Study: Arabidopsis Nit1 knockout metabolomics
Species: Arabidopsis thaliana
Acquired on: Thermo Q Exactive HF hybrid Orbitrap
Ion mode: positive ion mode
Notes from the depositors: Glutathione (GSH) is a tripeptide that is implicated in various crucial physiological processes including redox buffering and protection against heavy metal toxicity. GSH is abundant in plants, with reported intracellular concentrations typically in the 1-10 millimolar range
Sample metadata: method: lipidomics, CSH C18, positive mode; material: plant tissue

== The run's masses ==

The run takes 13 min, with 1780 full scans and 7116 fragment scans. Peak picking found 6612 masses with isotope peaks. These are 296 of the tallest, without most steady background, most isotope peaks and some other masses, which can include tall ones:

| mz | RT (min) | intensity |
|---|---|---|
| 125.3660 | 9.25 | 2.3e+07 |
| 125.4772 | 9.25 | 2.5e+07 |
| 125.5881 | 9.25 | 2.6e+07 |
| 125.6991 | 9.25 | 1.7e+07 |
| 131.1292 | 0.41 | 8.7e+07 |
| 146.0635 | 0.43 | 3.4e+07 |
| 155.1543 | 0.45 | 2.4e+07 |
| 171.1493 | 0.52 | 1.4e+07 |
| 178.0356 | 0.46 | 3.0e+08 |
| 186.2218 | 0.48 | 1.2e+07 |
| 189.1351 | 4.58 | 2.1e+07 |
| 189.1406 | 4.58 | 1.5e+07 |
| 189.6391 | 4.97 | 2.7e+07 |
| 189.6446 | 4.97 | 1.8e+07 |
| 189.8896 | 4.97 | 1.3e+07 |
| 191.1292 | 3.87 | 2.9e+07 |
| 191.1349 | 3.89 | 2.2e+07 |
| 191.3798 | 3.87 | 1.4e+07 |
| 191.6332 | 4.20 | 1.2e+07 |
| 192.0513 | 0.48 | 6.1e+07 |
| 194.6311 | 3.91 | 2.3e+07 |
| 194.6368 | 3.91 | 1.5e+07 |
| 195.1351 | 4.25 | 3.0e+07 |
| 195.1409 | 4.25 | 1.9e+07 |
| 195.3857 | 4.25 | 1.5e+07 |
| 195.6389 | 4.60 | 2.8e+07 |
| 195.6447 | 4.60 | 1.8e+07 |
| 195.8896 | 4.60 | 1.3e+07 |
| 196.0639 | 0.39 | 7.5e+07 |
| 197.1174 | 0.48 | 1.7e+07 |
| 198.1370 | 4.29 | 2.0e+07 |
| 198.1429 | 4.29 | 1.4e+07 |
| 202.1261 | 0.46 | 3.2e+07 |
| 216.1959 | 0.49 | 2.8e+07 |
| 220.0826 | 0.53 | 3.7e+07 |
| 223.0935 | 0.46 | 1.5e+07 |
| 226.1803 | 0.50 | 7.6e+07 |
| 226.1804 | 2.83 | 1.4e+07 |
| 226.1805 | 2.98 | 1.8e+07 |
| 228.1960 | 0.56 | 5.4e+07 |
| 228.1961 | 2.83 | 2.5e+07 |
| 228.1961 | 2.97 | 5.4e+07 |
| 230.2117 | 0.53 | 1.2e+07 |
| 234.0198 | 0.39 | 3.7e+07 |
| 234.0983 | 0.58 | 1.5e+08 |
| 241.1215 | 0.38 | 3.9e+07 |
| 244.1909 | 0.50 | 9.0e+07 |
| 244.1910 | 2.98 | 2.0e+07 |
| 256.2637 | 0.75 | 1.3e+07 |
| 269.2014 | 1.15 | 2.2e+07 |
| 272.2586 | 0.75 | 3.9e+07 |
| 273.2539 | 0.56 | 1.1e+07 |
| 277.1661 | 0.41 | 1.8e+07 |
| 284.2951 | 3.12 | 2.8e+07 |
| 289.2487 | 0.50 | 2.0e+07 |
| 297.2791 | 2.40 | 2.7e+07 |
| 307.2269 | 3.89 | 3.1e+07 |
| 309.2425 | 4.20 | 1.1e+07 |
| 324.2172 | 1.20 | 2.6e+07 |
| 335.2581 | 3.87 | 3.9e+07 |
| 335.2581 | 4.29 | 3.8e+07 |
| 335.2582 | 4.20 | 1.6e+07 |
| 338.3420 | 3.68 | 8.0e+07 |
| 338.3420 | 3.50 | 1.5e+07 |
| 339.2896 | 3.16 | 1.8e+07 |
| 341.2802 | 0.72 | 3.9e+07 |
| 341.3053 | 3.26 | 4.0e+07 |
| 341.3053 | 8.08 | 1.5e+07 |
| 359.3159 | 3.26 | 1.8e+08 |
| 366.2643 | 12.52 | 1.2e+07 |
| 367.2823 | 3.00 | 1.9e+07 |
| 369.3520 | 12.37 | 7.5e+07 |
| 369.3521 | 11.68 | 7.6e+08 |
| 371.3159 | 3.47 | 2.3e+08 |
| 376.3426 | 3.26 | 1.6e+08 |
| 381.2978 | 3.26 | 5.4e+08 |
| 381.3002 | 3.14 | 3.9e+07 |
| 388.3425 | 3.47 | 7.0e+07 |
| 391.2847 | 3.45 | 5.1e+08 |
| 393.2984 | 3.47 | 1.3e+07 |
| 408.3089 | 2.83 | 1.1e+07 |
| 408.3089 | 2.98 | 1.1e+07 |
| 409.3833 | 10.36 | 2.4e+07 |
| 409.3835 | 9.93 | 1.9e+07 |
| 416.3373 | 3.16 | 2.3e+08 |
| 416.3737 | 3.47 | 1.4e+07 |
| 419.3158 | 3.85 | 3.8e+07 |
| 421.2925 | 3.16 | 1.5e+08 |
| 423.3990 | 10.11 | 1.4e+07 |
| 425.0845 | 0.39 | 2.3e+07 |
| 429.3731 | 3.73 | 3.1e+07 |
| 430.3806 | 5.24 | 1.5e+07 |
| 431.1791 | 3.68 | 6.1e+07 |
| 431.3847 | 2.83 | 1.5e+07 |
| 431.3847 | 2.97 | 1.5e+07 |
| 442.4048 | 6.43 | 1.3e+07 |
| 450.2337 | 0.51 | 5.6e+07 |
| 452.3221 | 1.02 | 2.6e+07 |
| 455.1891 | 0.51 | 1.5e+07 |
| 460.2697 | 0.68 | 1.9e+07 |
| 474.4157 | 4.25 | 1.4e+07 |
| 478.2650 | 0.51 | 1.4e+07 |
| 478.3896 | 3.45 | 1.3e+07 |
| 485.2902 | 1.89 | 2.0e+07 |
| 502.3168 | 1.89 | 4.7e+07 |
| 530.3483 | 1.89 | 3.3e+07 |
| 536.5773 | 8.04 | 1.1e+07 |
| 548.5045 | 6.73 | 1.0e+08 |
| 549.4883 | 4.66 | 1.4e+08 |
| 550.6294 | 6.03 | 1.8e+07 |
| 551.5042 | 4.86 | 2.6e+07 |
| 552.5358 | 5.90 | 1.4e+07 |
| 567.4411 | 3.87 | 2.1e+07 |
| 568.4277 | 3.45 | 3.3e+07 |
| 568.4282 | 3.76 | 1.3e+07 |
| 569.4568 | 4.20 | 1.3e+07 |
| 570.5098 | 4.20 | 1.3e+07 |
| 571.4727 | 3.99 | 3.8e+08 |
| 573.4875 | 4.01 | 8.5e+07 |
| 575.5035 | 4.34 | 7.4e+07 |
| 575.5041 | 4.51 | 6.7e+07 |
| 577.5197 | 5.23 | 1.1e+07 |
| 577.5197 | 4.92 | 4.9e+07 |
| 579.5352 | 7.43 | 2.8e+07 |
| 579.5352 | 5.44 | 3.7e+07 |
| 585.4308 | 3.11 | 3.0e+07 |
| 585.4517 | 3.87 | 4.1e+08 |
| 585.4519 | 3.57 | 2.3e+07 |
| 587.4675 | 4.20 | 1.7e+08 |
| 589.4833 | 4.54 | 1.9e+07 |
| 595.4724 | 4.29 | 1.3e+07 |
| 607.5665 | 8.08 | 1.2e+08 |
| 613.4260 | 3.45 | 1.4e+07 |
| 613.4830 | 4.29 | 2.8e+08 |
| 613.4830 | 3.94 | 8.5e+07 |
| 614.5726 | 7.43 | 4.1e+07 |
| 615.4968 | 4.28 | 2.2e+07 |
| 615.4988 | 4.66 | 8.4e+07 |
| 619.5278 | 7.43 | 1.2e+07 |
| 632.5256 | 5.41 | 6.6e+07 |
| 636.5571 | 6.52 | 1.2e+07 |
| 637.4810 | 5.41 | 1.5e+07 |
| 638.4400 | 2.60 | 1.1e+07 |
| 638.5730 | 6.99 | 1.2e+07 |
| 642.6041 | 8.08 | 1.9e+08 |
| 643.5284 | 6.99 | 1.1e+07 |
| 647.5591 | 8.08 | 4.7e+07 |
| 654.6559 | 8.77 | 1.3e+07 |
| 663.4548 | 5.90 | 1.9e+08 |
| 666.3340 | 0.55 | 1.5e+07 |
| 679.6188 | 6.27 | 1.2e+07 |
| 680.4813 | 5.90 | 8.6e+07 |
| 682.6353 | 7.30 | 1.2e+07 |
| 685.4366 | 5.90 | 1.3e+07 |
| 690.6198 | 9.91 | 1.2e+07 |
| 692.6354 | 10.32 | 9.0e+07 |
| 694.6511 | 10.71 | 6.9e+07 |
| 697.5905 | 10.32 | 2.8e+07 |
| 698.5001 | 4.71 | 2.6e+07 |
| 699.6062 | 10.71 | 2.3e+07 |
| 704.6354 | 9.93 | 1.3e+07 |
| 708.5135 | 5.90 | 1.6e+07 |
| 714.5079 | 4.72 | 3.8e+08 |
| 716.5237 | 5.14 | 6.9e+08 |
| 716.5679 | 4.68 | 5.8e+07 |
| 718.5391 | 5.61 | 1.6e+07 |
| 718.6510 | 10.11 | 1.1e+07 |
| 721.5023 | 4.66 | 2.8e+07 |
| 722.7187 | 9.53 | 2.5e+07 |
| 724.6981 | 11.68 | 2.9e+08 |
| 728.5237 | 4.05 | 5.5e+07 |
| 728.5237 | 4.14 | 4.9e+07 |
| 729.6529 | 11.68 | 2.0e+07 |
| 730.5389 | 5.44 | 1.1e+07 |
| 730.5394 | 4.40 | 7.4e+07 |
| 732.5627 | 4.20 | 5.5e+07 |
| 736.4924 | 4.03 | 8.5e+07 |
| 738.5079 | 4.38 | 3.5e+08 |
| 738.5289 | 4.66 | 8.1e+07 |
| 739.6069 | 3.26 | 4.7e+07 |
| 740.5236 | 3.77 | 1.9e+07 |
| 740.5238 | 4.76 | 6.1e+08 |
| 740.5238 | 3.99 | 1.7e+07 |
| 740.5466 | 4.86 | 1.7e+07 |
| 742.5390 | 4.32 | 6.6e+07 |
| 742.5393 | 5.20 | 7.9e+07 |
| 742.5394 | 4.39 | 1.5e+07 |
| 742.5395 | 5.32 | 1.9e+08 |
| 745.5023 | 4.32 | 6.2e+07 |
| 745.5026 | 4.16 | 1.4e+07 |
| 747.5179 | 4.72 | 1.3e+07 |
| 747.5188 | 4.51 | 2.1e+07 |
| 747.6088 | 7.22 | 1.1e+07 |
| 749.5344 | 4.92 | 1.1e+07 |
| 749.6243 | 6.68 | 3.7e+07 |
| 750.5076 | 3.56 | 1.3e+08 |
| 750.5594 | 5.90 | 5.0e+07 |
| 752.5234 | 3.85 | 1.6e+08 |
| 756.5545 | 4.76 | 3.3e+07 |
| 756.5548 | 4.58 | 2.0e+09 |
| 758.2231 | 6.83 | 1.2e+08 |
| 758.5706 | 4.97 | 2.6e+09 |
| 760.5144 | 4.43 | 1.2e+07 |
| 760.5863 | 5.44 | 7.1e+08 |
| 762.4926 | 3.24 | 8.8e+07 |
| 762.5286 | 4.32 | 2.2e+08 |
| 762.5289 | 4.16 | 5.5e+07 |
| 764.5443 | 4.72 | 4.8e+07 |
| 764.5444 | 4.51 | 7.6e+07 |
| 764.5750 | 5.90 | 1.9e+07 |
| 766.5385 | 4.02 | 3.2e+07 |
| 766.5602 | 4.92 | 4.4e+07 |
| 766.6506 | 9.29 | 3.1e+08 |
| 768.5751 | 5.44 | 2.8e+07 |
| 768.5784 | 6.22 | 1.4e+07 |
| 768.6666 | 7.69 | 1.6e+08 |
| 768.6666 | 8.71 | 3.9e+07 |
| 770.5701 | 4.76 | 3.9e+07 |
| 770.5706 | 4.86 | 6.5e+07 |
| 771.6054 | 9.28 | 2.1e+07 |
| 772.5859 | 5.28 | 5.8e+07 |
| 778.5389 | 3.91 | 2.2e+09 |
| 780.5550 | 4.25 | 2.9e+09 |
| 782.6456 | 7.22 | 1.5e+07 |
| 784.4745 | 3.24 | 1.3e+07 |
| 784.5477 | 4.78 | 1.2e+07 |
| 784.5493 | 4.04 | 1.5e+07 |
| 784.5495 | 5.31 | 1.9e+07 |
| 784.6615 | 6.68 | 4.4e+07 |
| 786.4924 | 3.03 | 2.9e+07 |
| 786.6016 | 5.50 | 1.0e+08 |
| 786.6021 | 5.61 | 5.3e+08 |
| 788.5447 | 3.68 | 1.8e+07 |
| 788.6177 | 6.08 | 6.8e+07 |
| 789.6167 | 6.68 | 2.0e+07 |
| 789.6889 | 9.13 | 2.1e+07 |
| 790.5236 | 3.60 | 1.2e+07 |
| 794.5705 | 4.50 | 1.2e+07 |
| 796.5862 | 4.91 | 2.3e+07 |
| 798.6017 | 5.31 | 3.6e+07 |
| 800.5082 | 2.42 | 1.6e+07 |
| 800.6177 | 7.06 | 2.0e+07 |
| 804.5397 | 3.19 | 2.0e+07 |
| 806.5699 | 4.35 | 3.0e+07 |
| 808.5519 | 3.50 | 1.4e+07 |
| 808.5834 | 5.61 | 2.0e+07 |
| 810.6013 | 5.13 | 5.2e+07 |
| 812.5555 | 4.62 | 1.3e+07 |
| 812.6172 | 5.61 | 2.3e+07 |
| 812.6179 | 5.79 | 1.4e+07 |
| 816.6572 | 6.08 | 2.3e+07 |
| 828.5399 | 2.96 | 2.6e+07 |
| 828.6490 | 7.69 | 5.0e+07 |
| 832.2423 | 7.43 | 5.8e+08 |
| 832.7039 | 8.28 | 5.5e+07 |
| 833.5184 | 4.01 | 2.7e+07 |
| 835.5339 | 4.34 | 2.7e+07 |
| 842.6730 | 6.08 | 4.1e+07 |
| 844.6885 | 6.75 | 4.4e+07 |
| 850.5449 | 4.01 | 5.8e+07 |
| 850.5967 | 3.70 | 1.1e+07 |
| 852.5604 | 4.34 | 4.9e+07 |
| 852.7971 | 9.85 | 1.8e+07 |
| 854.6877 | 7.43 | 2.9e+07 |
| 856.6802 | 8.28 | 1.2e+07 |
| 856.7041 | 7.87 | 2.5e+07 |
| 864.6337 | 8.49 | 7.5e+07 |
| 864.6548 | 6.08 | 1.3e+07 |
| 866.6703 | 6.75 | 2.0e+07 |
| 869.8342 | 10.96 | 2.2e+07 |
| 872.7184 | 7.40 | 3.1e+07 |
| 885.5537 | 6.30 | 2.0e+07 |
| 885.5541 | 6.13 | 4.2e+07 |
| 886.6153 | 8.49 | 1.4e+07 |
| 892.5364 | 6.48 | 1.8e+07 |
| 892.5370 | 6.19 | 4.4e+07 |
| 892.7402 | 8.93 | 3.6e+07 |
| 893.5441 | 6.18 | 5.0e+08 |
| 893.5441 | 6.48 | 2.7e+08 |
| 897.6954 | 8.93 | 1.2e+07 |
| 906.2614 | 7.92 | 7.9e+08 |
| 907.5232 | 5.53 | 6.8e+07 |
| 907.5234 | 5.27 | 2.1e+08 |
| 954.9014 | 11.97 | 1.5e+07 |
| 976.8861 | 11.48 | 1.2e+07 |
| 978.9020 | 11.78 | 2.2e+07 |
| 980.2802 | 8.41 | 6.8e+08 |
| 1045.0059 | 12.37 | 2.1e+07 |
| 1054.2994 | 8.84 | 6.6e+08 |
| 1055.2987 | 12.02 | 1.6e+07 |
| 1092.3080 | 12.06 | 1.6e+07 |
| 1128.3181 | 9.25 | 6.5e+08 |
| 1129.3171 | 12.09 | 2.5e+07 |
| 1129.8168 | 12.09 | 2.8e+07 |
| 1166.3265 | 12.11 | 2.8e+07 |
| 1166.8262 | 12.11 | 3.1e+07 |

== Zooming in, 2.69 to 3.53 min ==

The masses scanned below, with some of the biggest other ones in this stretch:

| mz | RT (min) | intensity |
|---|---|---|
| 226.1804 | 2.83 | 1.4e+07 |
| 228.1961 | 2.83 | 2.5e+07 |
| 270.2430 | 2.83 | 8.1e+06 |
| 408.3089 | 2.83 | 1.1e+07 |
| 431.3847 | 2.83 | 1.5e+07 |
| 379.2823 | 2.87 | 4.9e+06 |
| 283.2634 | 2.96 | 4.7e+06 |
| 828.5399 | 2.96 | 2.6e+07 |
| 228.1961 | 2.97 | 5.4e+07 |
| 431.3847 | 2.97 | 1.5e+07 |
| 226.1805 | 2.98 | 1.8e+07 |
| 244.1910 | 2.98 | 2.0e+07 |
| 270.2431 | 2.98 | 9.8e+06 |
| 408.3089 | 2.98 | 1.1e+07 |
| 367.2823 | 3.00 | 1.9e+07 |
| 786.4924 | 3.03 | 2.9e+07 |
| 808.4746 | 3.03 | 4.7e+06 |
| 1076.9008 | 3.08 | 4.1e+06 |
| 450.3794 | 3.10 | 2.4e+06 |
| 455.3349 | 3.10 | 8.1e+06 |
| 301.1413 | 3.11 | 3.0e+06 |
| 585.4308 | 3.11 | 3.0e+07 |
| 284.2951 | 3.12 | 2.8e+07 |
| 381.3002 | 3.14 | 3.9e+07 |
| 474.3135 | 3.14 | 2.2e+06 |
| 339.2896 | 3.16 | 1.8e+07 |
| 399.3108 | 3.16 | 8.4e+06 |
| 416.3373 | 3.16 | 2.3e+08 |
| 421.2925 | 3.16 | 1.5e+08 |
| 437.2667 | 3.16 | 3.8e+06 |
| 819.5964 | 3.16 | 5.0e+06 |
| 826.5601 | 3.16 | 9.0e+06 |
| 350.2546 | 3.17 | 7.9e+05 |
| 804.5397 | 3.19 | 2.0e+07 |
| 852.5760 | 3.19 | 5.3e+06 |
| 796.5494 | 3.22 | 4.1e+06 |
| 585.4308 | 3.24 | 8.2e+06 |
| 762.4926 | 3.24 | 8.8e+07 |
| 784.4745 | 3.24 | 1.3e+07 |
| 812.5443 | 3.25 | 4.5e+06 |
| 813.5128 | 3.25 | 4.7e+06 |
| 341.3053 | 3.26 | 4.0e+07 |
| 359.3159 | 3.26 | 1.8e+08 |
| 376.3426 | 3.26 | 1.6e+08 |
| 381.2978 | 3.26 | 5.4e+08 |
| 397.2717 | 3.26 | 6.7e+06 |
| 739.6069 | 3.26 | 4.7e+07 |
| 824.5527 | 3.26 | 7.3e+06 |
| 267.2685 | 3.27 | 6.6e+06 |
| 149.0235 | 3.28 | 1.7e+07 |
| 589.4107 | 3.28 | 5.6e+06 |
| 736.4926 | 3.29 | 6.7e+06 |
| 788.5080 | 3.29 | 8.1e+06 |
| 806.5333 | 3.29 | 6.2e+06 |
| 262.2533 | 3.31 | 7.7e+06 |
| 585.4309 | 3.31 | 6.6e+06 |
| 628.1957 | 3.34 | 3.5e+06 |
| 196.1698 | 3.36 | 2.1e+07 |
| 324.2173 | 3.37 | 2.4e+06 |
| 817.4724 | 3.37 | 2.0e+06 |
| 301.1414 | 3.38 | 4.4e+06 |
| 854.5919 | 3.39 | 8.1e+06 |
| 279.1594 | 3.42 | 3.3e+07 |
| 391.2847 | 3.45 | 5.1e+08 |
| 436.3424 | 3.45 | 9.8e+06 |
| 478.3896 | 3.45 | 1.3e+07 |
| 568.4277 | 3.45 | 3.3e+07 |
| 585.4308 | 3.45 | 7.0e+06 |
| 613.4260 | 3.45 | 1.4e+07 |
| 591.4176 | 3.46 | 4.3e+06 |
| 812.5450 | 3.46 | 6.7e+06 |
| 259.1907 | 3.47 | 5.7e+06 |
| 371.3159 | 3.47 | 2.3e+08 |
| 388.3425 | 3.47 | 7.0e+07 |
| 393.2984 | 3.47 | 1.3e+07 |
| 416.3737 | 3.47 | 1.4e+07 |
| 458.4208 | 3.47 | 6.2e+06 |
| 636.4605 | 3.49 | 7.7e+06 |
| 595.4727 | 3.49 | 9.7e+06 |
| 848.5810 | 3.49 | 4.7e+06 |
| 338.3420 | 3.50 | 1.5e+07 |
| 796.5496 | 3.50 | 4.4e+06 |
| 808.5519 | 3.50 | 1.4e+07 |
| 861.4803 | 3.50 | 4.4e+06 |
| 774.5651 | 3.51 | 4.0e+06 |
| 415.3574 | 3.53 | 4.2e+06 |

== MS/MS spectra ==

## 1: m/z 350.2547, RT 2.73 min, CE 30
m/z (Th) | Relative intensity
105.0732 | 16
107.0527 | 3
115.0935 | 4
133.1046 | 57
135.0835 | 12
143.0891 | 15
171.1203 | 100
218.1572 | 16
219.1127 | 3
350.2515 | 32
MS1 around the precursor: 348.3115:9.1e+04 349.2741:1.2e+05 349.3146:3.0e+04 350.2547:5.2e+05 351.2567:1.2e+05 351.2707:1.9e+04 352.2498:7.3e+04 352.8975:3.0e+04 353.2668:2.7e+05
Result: Ranked ion formulas (unconfirmed): C18H40NOS2+ 0.24.

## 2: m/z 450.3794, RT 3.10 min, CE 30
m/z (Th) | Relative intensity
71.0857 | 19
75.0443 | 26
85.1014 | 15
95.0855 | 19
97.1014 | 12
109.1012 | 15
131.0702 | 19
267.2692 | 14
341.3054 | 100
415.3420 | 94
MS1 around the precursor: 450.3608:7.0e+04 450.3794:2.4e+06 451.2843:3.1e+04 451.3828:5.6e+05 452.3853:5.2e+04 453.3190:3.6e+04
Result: Tentatively 3-(2,3-Dihydroxypropoxy)-2-hydroxypropyl stearate, CCCCCCCCCCCCCCCCCC(=O)OCC(O)COCC(O)CO or a related isomer (C24H48O6, [M+NH4]+). Confidence 0.52. Class: Glycerolipids.
Peak formulas, by exact mass:
415.3420 C24H47O5+ (H2O + NH3 lost)
341.3054 C21H41O3+
131.0702 C6H11O3+
109.1012 C8H13+
97.1014 C7H13+
95.0855 C7H11+
85.1014 C6H13+
75.0443 C3H7O2+
71.0857 C5H11+

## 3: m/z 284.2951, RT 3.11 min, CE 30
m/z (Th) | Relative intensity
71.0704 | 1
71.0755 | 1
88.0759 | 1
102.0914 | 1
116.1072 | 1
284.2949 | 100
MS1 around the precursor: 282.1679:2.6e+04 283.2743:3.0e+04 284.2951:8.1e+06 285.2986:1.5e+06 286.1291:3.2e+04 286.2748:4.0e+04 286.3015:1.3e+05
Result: Ion C18H38NO+, likely [M+H]+ of C18H37NO; structure open. Confidence 0.99.
Candidates for C18H37NO [M+H]+, with the chance of each:
10% N,N-dimethylhexadecanamide, CCCCCCCCCCCCCCCC(=O)N(C)C
90% something else
Peak formulas, by exact mass:
284.2949 precursor
116.1072 C6H14NO+ (C12H24 lost)
102.0914 C5H12NO+ (C13H26 lost)
88.0759 C4H10NO+ (C14H28 lost)

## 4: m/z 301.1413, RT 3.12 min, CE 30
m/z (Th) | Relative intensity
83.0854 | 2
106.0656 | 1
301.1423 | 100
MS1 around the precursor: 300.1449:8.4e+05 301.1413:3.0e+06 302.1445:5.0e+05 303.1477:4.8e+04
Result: Tentatively Dibutyl phthalate, CCCCOC(=O)c1ccccc1C(=O)OCCCC or a related isomer (C16H22O4, [M+Na]+). Confidence 0.59. Class: Benzene and substituted derivatives. This ion alone may not settle the call.
Peak formulas, by exact mass:
301.1423 precursor
83.0854 C6H11+

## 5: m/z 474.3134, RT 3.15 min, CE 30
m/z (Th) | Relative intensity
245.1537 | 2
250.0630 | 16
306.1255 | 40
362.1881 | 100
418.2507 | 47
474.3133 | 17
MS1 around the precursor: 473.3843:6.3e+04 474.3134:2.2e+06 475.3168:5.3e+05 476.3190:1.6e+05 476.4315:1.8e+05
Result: Best ion formula, uncertain: C28H45NO3P+. Confidence 0.72. Class: Benzene and substituted derivatives.
Candidates for C28H44NO3P [M+H]+, with the chance of each:
18% CC(C)(C)c1ccc(OP(N)(=O)Oc2ccc(C(C)(C)C)cc2C(C)(C)C)c(C(C)(C)C)c1 (in silico)
82% something else
Peak formulas, by exact mass:
474.3133 precursor
418.2507 C24H37NO3P+ (C4H8 lost)
362.1881 C20H29NO3P+ (C8H16 lost)
306.1255 C16H21NO3P+ (C12H24 lost)
250.0630 C12H13NO3P+

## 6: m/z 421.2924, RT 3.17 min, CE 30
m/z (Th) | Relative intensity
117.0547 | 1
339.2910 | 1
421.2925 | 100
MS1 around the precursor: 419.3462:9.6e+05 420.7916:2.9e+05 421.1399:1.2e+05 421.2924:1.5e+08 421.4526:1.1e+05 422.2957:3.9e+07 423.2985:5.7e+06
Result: Ion formula C23H42NaO5+; adduct and structure open. This ion alone may not settle the call.

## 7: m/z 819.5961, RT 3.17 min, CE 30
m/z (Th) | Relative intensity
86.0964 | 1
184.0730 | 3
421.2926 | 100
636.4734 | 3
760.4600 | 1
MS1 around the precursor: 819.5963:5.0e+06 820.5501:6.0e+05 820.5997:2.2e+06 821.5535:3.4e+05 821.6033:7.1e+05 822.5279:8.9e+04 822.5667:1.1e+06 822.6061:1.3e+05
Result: Elutes with scan 6, and together they fit one molecule, C23H42O5, as [M+Na]+ there and [2M+Na]+ here. That would make the ion C46H84NaO10+.
Peak formulas, by exact mass:
421.2926 C23H42NaO5+

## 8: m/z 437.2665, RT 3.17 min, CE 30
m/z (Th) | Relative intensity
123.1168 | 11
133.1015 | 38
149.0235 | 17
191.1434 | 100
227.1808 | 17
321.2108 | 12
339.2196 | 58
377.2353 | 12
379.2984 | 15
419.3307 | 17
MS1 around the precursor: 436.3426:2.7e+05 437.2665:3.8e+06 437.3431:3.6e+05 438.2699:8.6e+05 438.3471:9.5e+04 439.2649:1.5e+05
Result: Appears at about the same time as scan 6, and together they fit one molecule, C23H42O5, as [M+Na]+ there and [M+K]+ here. That would make the ion C23H42KO5+.

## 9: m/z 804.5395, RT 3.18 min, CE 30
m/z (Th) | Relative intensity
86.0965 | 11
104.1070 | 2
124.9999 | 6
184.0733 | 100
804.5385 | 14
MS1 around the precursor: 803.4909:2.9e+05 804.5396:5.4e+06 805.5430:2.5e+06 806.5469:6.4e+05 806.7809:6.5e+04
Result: Tentatively CCCCCCCCCCCCCC(=O)OCC(COP(=O)([O-])OCC[N+](C)(C)C)OC(=O)CCCC=CCC1C(O)CC(O)C1C=CC(O)CCCCC or a related isomer (C42H78NO11P, [M+H]+). This ion alone may not settle the call. Confidence 0.50.
Peak formulas, by exact mass:
804.5385 precursor
184.0733 C5H15NO4P+
124.9999 C2H6O4P+
86.0965 C5H12N+

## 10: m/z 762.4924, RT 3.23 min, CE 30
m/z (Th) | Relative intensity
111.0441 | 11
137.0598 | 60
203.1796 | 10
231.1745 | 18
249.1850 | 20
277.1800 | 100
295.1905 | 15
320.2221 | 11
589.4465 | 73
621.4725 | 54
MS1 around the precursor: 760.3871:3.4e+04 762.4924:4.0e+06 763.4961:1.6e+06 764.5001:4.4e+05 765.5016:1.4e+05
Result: Tentatively CCCCCCCCCCCCCC(=O)OCC(COP(=O)(O)OCCN)OC(=O)CCCC=CCC1C(O)CC(O)C1C=CC(O)CCCCC or a related isomer (C39H72NO11P, [M+H]+). Confidence 0.51. Class: Glycerophospholipids. This ion alone may not settle the call.
Peak formulas, by exact mass:
621.4725 C37H65O7+ (C2H8NO4P lost)
589.4465 C36H61O6+
320.2221 C19H30NO3+
295.1905 C17H27O4+
277.1800 C17H25O3+
249.1850 C16H25O2+
231.1745 C16H23O+
203.1796 C15H23+
137.0598 C8H9O2+
111.0441 C6H7O2+

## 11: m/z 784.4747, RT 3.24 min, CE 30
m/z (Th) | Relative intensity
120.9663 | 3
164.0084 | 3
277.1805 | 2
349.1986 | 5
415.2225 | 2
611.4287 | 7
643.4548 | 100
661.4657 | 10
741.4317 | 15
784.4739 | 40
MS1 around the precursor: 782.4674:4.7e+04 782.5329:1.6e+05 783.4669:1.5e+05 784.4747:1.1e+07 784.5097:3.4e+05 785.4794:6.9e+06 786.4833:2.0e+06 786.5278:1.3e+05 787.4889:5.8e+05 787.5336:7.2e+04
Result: Appears at about the same time as scan 10, and the two masses fit one molecule, C39H72NO11P, as [M+H]+ there and [M+Na]+ here. That would make the ion C39H72NNaO11P+.
Candidates for C39H72NO11P [M+Na]+, with the chance of each:
15% CCCCCCCCCCCCCCCC(=O)OC(COC(=O)CC=CCC1C(O)CC(O)C1C=CC(O)CCCCC)COP(=O)(O)OCCN
9% CCCCCCCCCCCCCCCC(=O)OCC(COP(=O)(O)OCCN)OC(=O)CC=CCC1C(O)CC(O)C1C=CC(O)CCCCC
76% something else
Peak formulas, by exact mass:
784.4739 precursor
741.4317 C37H67NaO11P+ (C2H5N lost)
643.4548 C37H64NaO7+ (C2H8NO4P lost)
349.1986 C18H30NaO5+

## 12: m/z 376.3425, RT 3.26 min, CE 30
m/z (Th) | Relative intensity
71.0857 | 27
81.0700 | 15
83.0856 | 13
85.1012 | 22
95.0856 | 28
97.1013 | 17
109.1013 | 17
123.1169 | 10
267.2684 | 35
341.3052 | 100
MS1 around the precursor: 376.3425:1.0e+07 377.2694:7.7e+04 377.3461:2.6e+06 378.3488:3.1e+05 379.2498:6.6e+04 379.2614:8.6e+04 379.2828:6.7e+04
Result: MG 18:0, C21H42O4, [M+NH4]+ (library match). Branching and the place of the chain on the backbone are not determined. Belongs to monoacylglycerol.
Peak formulas, by exact mass:
341.3052 C21H41O3+ (H2O + NH3 lost)
267.2684 C18H35O+
123.1169 C9H15+
109.1013 C8H13+
97.1013 C7H13+
95.0856 C7H11+
85.1012 C6H13+
83.0856 C6H11+
81.0700 C6H9+
71.0857 C5H11+

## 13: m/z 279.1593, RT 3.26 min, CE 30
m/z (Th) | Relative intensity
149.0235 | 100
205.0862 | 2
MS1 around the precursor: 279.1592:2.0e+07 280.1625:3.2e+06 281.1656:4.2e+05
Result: Tentatively Dibutyl phthalate, CCCCOC(=O)c1ccccc1C(=O)OCCCC or a related isomer (C16H22O4, [M+H]+). Confidence 0.57. Class: Benzene and substituted derivatives. This scan alone may not settle the call.
Candidates for C16H22O4 [M+H]+, with the chance of each:
44% Dibutyl phthalate, CCCCOC(=O)c1ccccc1C(=O)OCCCC
6% Diisobutyl phthalate, CC(C)COC(=O)c1ccccc1C(=O)OCC(C)C
5% Octyl hydrogen phthalate, CCCCCCCCOC(=O)c1ccccc1C(=O)O
45% something else
Peak formulas, by exact mass:
149.0235 C8H5O3+ (C8H18O lost)

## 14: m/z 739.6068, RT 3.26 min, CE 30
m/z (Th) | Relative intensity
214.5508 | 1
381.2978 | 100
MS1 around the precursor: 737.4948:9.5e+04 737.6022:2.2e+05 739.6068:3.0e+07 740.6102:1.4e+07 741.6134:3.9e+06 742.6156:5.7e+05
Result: Appears at about the same time as scan 12, and together they fit one molecule, C21H42O4, as [M+NH4]+ there and [2M+Na]+ here. A weak lead: MG 18:0, C21H42O4, [2M+Na]+. This ion alone may not settle the call. Confidence 0.69.
Peak formulas, by exact mass:
381.2978 C21H42NaO4+

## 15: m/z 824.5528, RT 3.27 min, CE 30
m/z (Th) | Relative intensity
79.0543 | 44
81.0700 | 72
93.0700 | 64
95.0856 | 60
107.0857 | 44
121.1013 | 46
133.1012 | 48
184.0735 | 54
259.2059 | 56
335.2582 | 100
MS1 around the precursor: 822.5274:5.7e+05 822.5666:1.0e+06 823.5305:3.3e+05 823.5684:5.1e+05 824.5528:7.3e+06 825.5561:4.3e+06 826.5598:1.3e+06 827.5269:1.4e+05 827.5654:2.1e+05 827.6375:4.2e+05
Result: By mass alone: 133.1012 C10H13+, 121.1013 C9H13+, 107.0857 C8H11+, 95.0856 C7H11+, 93.0700 C7H9+, 81.0700 C6H9+, 79.0543 C6H7+.

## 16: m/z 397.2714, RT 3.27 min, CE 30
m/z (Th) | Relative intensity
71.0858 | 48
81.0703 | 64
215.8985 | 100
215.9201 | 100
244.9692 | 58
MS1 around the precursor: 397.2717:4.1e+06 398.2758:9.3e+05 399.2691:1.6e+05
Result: Appears at about the same time as scan 12, and together they fit one molecule, C21H42O4, as [M+NH4]+ there and [M+K]+ here. So this ion is probably C21H42KO4+.

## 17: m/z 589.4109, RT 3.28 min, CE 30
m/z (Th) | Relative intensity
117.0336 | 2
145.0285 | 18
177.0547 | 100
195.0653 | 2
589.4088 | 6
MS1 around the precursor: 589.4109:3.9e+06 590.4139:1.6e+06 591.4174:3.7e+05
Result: Best ion formula, uncertain: C35H57O7+. Confidence 0.80.
Peak formulas, by exact mass:
589.4088 precursor
177.0547 C10H9O3+
145.0285 C9H5O2+

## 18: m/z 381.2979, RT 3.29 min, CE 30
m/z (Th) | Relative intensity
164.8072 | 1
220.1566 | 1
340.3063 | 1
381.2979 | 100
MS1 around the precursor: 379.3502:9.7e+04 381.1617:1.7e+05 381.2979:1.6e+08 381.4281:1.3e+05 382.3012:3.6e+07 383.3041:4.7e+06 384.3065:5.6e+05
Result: Comes out with scan 12, and together they fit one molecule, C21H42O4, as [M+NH4]+ there and [M+Na]+ here. So this ion is probably C21H42NaO4+.

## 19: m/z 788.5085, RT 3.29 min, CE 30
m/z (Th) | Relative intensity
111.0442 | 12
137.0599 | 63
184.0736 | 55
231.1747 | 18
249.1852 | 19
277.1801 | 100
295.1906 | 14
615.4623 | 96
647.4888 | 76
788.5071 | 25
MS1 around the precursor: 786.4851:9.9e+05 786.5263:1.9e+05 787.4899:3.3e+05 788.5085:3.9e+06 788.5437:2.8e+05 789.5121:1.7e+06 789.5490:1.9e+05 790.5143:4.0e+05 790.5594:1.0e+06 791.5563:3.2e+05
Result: Best ion formula, uncertain: C41H75NO11P+. Confidence 0.71.
Peak formulas, by exact mass:
788.5071 precursor
647.4888 C39H67O7+ (C2H8NO4P lost)
615.4623 C38H63O6+
295.1906 C17H27O4+
277.1801 C17H25O3+
249.1852 C16H25O2+
231.1747 C16H23O+
184.0736 C5H15NO4P+
137.0599 C8H9O2+
111.0442 C6H7O2+

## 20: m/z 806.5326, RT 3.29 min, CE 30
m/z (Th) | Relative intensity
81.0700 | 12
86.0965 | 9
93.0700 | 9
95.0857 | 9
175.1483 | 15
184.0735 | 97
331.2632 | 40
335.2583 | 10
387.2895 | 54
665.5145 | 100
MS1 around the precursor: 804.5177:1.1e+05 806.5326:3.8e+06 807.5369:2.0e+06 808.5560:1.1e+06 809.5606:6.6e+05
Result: Best ion formula, uncertain: C45H77NO9P+. Confidence 0.86. Class: Glycerophospholipids.
Peak formulas, by exact mass:
665.5145 C43H69O5+ (C2H8NO4P lost)
387.2895 C25H39O3+
335.2583 C21H35O3+
331.2632 C22H35O2+
184.0735 C5H15NO4P+
175.1483 C13H19+
95.0857 C7H11+
93.0700 C7H9+
86.0965 C5H12N+
81.0700 C6H9+

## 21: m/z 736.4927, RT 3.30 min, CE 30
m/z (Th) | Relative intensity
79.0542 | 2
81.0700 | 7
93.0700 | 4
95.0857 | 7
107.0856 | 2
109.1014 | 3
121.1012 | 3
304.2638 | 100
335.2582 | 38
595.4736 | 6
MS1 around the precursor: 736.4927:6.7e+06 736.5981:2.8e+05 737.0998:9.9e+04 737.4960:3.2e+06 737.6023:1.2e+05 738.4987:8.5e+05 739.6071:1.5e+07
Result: [M+H]+ of C41H70NO8P; probably LNAPE 36:6|LNAPE 18:3/N-18:3, CCC=CCC=CCC=CCCCCCCCC(=O)NCCOP(=O)(O)OCC(O)COC(=O)CCCCCCCC=CCC=CCC=CCC or a near isomer. Confidence 0.79. Class: Glycerophospholipids.
Peak formulas, by exact mass:
595.4736 C39H63O4+ (C2H8NO4P lost)
335.2582 C21H35O3+
304.2638 C20H34NO+
95.0857 C7H11+
81.0700 C6H9+

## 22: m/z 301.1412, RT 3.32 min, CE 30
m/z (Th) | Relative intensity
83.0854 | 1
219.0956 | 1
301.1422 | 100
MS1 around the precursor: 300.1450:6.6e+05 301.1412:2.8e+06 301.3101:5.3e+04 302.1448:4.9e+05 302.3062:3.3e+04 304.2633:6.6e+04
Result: Tentatively Dibutyl phthalate, CCCCOC(=O)c1ccccc1C(=O)OCCCC or a related isomer (C16H22O4, [M+Na]+). Confidence 0.57. Class: Benzene and substituted derivatives. This ion alone may not settle the call.
Peak formulas, by exact mass:
301.1422 precursor
83.0854 C6H11+

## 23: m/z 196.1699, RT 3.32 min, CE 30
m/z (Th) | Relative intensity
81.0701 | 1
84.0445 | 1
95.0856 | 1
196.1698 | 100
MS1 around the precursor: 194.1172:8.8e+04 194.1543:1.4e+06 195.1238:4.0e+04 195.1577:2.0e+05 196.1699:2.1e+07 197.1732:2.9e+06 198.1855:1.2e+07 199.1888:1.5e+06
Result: Ion formula C12H22NO+; adduct and structure open. Confidence 1.00.
Peak formulas, by exact mass:
196.1698 precursor
95.0856 C7H11+ (C5H11NO lost)
84.0445 C4H6NO+ (C8H16 lost)
81.0701 C6H9+ (C6H13NO lost)

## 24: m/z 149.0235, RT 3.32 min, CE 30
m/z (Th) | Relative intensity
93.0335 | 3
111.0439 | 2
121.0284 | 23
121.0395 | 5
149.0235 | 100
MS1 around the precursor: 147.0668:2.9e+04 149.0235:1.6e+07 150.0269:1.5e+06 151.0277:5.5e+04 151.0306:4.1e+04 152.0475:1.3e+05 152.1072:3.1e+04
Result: Ion formula C8H5O3+; adduct and structure open. Confidence 1.00.
Peak formulas, by exact mass:
149.0235 precursor
121.0284 C7H5O2+ (CO lost)
93.0335 C6H5O+ (C2O2 lost)

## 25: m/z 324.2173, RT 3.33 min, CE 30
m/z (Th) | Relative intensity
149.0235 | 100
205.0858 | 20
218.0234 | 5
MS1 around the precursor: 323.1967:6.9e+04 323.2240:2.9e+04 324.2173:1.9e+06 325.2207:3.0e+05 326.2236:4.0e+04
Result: Ion formula C18H30NO4+; adduct and structure open. Confidence 0.92. Class: Benzene and substituted derivatives.
Peak formulas, by exact mass:
149.0235 C8H5O3+

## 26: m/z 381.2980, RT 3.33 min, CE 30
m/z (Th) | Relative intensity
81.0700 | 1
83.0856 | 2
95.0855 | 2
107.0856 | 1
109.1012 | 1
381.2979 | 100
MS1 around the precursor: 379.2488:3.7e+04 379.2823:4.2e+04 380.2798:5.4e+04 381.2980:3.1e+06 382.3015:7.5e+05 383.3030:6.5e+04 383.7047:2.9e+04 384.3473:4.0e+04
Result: Comes out with scan 12, and together they fit one molecule, C21H42O4, as [M+NH4]+ there and [M+Na]+ here. That would make the ion C21H42NaO4+.
Peak formulas, by exact mass:
381.2979 precursor
109.1012 C8H13+
107.0856 C8H11+
95.0855 C7H11+
83.0856 C6H11+
81.0700 C6H9+

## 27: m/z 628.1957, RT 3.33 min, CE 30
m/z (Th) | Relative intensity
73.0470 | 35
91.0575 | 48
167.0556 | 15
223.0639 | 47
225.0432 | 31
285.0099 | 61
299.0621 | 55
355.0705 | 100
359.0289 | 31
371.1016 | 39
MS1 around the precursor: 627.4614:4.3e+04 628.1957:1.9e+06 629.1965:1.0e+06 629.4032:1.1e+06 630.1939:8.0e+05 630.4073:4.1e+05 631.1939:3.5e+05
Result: Reads as siloxane background ion. Confidence 0.95.

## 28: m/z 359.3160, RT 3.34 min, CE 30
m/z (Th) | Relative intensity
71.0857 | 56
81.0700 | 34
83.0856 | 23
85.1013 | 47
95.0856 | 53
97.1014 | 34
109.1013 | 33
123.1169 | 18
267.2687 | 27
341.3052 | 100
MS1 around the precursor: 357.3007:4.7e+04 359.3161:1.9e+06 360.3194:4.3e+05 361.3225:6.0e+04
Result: Appears at about the same time as scan 12, and the two masses fit one molecule, C21H42O4, as [M+NH4]+ there and [M+H]+ here. C21H42O4, [M+H]+: MG 18:0 or an isomer (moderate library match). Compound class: monoacylglycerol.
Peak formulas, by exact mass:
341.3052 C21H41O3+ (H2O lost)
267.2687 C18H35O+ (C3H8O3 lost)
123.1169 C9H15+
109.1013 C8H13+
97.1014 C7H13+
95.0856 C7H11+
85.1013 C6H13+
83.0856 C6H11+
81.0700 C6H9+
71.0857 C5H11+

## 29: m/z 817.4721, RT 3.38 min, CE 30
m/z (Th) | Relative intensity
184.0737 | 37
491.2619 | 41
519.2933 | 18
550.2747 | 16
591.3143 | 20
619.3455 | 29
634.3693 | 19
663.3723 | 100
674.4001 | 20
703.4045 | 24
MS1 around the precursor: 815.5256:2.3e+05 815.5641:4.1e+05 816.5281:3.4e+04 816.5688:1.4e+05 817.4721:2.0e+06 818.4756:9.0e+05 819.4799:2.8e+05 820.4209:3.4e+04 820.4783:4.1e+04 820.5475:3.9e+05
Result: No annotation.

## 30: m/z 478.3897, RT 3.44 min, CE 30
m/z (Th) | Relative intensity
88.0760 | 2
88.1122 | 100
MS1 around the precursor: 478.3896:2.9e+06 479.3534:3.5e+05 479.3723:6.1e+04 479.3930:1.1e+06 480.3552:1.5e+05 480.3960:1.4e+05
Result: Best ion formula, uncertain: C29H52NO4+. Confidence 0.89.
Peak formulas, by exact mass:
88.1122 C5H14N+

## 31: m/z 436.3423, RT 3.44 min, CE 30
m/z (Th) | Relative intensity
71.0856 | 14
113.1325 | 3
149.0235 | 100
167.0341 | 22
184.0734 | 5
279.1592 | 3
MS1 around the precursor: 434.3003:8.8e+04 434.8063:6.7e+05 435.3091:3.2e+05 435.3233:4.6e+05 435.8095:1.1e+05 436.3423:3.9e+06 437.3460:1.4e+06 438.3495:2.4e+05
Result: Ion C26H46NO4+, likely [M+NH4]+ of C26H42O4; structure open. Confidence 0.93. Class: Benzene and substituted derivatives.
Candidates for C26H42O4 [M+NH4]+, with the chance of each:
11% Dinonyl phthalate, CCCCCCCCCOC(=O)c1ccccc1C(=O)OCCCCCCCCC
5% Octyl decyl phthalate, CCCCCCCCCCOC(=O)c1ccccc1C(=O)OCCCCCCCC
4% 1-O-heptyl 2-O-undecyl benzene-1,2-dicarboxylate, CCCCCCCCCCCOC(=O)c1ccccc1C(=O)OCCCCCCC
3% bis(2-ethylheptyl) benzene-1,2-dicarboxylate, CCCCCC(CC)COC(=O)c1ccccc1C(=O)OCC(CC)CCCCC
77% something else
Peak formulas, by exact mass:
167.0341 C8H7O4+
149.0235 C8H5O3+
71.0856 C5H11+

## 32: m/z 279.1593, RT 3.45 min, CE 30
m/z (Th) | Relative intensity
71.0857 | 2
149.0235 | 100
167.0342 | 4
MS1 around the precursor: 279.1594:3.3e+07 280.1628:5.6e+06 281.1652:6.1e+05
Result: Tentatively MEHP, CCCCC(CC)COC(=O)c1ccccc1C(=O)O (C16H22O4, [M+H]+). Confidence 0.66. Class: Benzene and substituted derivatives.
Candidates for C16H22O4 [M+H]+, with the chance of each:
66% MEHP, CCCCC(CC)COC(=O)c1ccccc1C(=O)O
4% Octyl hydrogen phthalate, CCCCCCCCOC(=O)c1ccccc1C(=O)O
30% something else
Peak formulas, by exact mass:
167.0342 C8H7O4+ (C8H16 lost)
149.0235 C8H5O3+ (C8H18O lost)

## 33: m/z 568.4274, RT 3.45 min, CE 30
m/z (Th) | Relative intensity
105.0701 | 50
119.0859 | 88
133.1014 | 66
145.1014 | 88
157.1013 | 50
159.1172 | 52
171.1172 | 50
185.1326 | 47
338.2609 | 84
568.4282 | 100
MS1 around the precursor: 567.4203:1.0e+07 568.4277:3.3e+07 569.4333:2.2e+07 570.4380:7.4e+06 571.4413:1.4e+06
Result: By mass alone: 171.1172 C13H15+, 159.1172 C12H15+, 157.1013 C12H13+, 145.1014 C11H13+, 133.1014 C10H13+, 119.0859 C9H11+, 105.0701 C8H9+. Ranked ion formulas (unconfirmed): C38H54N3O+ 0.18.

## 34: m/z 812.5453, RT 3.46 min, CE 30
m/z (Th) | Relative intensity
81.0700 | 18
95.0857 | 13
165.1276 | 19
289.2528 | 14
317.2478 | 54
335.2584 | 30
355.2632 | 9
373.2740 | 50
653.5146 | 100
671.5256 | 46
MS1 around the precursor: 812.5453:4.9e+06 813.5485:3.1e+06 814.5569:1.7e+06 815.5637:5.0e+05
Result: Best ion formula, uncertain: C44H79NO10P+. Confidence 0.86. Class: Glycerophospholipids.
Peak formulas, by exact mass:
671.5256 C42H71O6+ (C2H8NO4P lost)
653.5146 C42H69O5+
373.2740 C24H37O3+
355.2632 C24H35O2+
335.2584 C21H35O3+
317.2478 C21H33O2+
289.2528 C20H33O+
165.1276 C11H17O+
95.0857 C7H11+
81.0700 C6H9+

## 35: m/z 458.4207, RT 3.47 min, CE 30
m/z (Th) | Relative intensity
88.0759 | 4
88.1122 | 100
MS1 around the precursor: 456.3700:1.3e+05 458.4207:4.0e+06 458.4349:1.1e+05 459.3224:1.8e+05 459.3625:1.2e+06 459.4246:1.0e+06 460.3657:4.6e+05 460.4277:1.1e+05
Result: Ion formula C27H56NO4+; adduct and structure open. Confidence 0.92.
Peak formulas, by exact mass:
88.1122 C5H14N+

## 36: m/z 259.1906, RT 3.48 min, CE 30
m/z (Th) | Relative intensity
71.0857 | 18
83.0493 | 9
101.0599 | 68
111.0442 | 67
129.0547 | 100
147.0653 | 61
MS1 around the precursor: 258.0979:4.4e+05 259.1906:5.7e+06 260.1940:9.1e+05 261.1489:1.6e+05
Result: [M+H]+ of C14H26O4; probably Mono(2-ethylhexyl) adipate, CCCCC(CC)COC(=O)CCCCC(=O)O or a near isomer. Confidence 0.83. Class: Fatty Acyls.
Candidates for C14H26O4 [M+H]+, with the chance of each:
40% Mono(2-ethylhexyl) adipate, CCCCC(CC)COC(=O)CCCCC(=O)O
4% Diisobutyl adipate, CC(C)COC(=O)CCCCC(=O)OCC(C)C
56% something else
Peak formulas, by exact mass:
147.0653 C6H11O4+ (C8H16 lost)
129.0547 C6H9O3+ (C8H18O lost)
111.0442 C6H7O2+
101.0599 C5H9O2+ (C9H18O2 lost)
83.0493 C5H7O+ (C9H20O3 lost)
71.0857 C5H11+ (C9H16O4 lost)

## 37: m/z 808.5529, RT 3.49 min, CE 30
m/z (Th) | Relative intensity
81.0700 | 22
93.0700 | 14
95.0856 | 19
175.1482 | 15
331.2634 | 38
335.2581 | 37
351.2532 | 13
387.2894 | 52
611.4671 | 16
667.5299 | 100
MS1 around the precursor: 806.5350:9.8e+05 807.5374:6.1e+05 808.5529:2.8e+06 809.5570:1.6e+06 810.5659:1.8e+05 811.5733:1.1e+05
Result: Best ion formula, uncertain: C45H79NO9P+. Confidence 0.88. Class: Glycerophospholipids.
Peak formulas, by exact mass:
667.5299 C43H71O5+ (C2H8NO4P lost)
387.2894 C25H39O3+
351.2532 C21H35O4+
335.2581 C21H35O3+
331.2634 C22H35O2+
175.1482 C13H19+
95.0856 C7H11+
93.0700 C7H9+
81.0700 C6H9+

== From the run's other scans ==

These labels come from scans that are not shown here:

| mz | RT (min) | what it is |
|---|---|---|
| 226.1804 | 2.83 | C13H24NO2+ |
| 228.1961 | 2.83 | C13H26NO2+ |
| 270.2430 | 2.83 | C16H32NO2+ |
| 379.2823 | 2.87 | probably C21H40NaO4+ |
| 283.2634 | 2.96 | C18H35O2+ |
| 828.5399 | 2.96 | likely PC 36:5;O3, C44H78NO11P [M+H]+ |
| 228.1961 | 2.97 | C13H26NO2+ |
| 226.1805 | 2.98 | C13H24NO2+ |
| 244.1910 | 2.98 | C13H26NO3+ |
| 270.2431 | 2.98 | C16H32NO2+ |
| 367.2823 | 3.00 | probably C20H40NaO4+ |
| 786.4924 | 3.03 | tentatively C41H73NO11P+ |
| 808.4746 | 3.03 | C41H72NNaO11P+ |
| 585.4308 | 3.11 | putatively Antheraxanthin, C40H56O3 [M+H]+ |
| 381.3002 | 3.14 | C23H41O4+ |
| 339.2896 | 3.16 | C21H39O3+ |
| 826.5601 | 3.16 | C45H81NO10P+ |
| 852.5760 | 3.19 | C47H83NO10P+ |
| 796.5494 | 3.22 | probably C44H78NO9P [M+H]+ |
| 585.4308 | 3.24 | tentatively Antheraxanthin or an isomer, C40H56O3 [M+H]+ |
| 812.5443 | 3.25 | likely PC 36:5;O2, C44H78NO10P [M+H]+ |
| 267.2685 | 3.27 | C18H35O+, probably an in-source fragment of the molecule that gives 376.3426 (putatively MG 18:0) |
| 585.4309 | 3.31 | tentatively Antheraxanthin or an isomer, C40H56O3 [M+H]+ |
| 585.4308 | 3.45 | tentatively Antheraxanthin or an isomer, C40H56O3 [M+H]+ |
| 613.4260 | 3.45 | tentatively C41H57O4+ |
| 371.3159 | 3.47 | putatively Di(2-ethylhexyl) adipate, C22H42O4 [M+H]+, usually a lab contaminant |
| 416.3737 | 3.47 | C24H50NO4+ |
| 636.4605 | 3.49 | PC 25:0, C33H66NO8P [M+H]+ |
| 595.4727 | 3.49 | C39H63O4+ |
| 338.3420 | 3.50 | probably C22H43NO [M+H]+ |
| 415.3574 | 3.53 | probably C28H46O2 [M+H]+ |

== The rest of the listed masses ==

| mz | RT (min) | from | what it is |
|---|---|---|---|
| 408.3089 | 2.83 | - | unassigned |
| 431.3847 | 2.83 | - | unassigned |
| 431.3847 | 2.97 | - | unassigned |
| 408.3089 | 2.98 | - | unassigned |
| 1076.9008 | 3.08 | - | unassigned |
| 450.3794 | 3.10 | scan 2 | tentatively 3-(2,3-Dihydroxypropoxy)-2-hydroxypropyl stearate or an isomer, C24H48O6 [M+NH4]+, usually a lab contaminant |
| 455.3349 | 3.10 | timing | probably [M+Na]+ of the molecule that gives 450.3794 (C24H48O6), usually a lab contaminant |
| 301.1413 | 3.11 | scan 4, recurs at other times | tentatively Dibutyl phthalate or an isomer, C16H22O4 [M+Na]+, usually a lab contaminant (perhaps background, or a peak's tail) |
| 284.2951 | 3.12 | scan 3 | probably C18H37NO [M+H]+ |
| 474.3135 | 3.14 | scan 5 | tentatively C28H45NO3P+ |
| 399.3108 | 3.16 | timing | probably [M+H]+ of the molecule that gives 421.2925 (C23H42O5) |
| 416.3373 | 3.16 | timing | probably [M+NH4]+ of the molecule that gives 421.2925 (C23H42O5) |
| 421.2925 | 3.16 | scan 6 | probably C23H42NaO5+, which with 399.3108, 416.3373, 437.2667 and 819.5964 fits [M+Na]+ of C23H42O5 |
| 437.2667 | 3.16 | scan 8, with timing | probably [M+K]+ of the molecule that gives 421.2925 (C23H42O5) |
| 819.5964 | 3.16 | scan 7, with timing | probably [2M+Na]+ of the molecule that gives 421.2925 (C23H42O5) |
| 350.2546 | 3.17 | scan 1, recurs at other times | unassigned (perhaps background, or a peak's tail) |
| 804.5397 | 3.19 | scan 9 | tentatively CCCCCCCCCCCCCC(=O)OCC(COP(=O)([O-])OCC[N+](C)(C)C)OC(=O)CCCC=CCC1C(O)CC(O)C1C=CC(O)CCCCC or an isomer, C42H78NO11P [M+H]+ |
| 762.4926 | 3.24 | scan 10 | tentatively CCCCCCCCCCCCCC(=O)OCC(COP(=O)(O)OCCN)OC(=O)CCCC=CCC1C(O)CC(O)C1C=CC(O)CCCCC or an isomer, C39H72NO11P [M+H]+ |
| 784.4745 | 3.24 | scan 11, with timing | probably [M+Na]+ of the molecule that gives 762.4926 (C39H72NO11P) |
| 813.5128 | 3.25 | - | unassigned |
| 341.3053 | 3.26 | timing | probably [M+H-H2O]+ of the molecule that gives 376.3426 (putatively MG 18:0) |
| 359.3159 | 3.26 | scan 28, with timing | probably [M+H]+ of the molecule that gives 376.3426 (putatively MG 18:0) |
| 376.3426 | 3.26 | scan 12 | putatively MG 18:0, C21H42O4 [M+NH4]+ |
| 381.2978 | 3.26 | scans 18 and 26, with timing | probably [M+Na]+ of the molecule that gives 376.3426 (putatively MG 18:0) |
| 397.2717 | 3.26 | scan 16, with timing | probably [M+K]+ of the molecule that gives 376.3426 (putatively MG 18:0) |
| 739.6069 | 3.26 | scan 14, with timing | probably [2M+Na]+ of the molecule that gives 376.3426 (putatively MG 18:0) |
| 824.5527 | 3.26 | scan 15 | unassigned |
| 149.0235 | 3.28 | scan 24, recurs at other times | C8H5O3+ (perhaps background, or a peak's tail) |
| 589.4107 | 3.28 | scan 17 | tentatively C35H57O7+ |
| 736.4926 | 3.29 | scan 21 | likely LNAPE 36:6|LNAPE 18:3/N-18:3 or an isomer, C41H70NO8P [M+H]+ |
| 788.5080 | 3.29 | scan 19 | tentatively C41H75NO11P+ |
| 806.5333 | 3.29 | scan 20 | tentatively C45H77NO9P+ |
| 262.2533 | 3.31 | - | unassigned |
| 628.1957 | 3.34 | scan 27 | probably a siloxane background ion |
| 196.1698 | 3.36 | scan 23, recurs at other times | C12H22NO+ (perhaps background, or a peak's tail) |
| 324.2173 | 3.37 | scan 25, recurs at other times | C18H30NO4+ (perhaps background, or a peak's tail) |
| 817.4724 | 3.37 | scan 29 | unassigned |
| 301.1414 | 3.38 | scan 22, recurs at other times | tentatively Dibutyl phthalate or an isomer, C16H22O4 [M+Na]+, usually a lab contaminant (perhaps background, or a peak's tail) |
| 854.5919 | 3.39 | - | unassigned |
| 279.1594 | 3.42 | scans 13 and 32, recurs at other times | tentatively Dibutyl phthalate or an isomer, C16H22O4 [M+H]+, usually a lab contaminant (perhaps background, or a peak's tail) |
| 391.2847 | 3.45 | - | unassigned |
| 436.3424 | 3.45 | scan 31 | probably C26H42O4 [M+NH4]+ |
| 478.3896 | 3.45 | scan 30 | tentatively C29H52NO4+ |
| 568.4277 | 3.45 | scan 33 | unassigned |
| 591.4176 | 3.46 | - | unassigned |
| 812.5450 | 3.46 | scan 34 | tentatively C44H79NO10P+ |
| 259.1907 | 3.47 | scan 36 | likely Mono(2-ethylhexyl) adipate or an isomer, C14H26O4 [M+H]+, usually a lab contaminant |
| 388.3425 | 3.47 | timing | probably [M+NH4]+ of the molecule that gives 371.3159 (putatively Di(2-ethylhexyl) adipate), usually a lab contaminant |
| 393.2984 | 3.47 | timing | probably [M+Na]+ of the molecule that gives 371.3159 (putatively Di(2-ethylhexyl) adipate), usually a lab contaminant |
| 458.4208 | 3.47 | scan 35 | C27H56NO4+ |
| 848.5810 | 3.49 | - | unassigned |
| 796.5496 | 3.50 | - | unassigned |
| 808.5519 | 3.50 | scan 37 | tentatively C45H79NO9P+ |
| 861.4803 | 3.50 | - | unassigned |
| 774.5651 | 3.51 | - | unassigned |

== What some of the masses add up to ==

- At 3.10 min, 2 masses probably come from one molecule, tentatively 3-(2,3-Dihydroxypropoxy)-2-hydroxypropyl stearate or an isomer (C24H48O6), usually a lab contaminant: 450.3794 [M+NH4]+ and 455.3349 [M+Na]+.
- At 3.16 min, 5 masses probably come from one molecule, C23H42O5: 421.2925 [M+Na]+, 399.3108 [M+H]+, 416.3373 [M+NH4]+, 437.2667 [M+K]+ and 819.5964 [2M+Na]+.
- At 3.24 min, 2 masses probably come from one molecule, tentatively CCCCCCCCCCCCCC(=O)OCC(COP(=O)(O)OCCN)OC(=O)CCCC=CCC1C(O)CC(O)C1C=CC(O)CCCCC or an isomer (C39H72NO11P): 762.4926 [M+H]+ and 784.4745 [M+Na]+.
- At 3.26 min, 7 masses probably come from one molecule, putatively MG 18:0 (C21H42O4): 376.3426 [M+NH4]+, 359.3159 [M+H]+, 381.2978 [M+Na]+, 397.2717 [M+K]+, 341.3053 [M+H-H2O]+, 739.6069 [2M+Na]+ and 267.2685 fragment.
- At 3.47 min, 3 masses probably come from one molecule, putatively Di(2-ethylhexyl) adipate (C22H42O4), usually a lab contaminant: 371.3159 [M+H]+, 393.2984 [M+Na]+ and 388.3425 [M+NH4]+.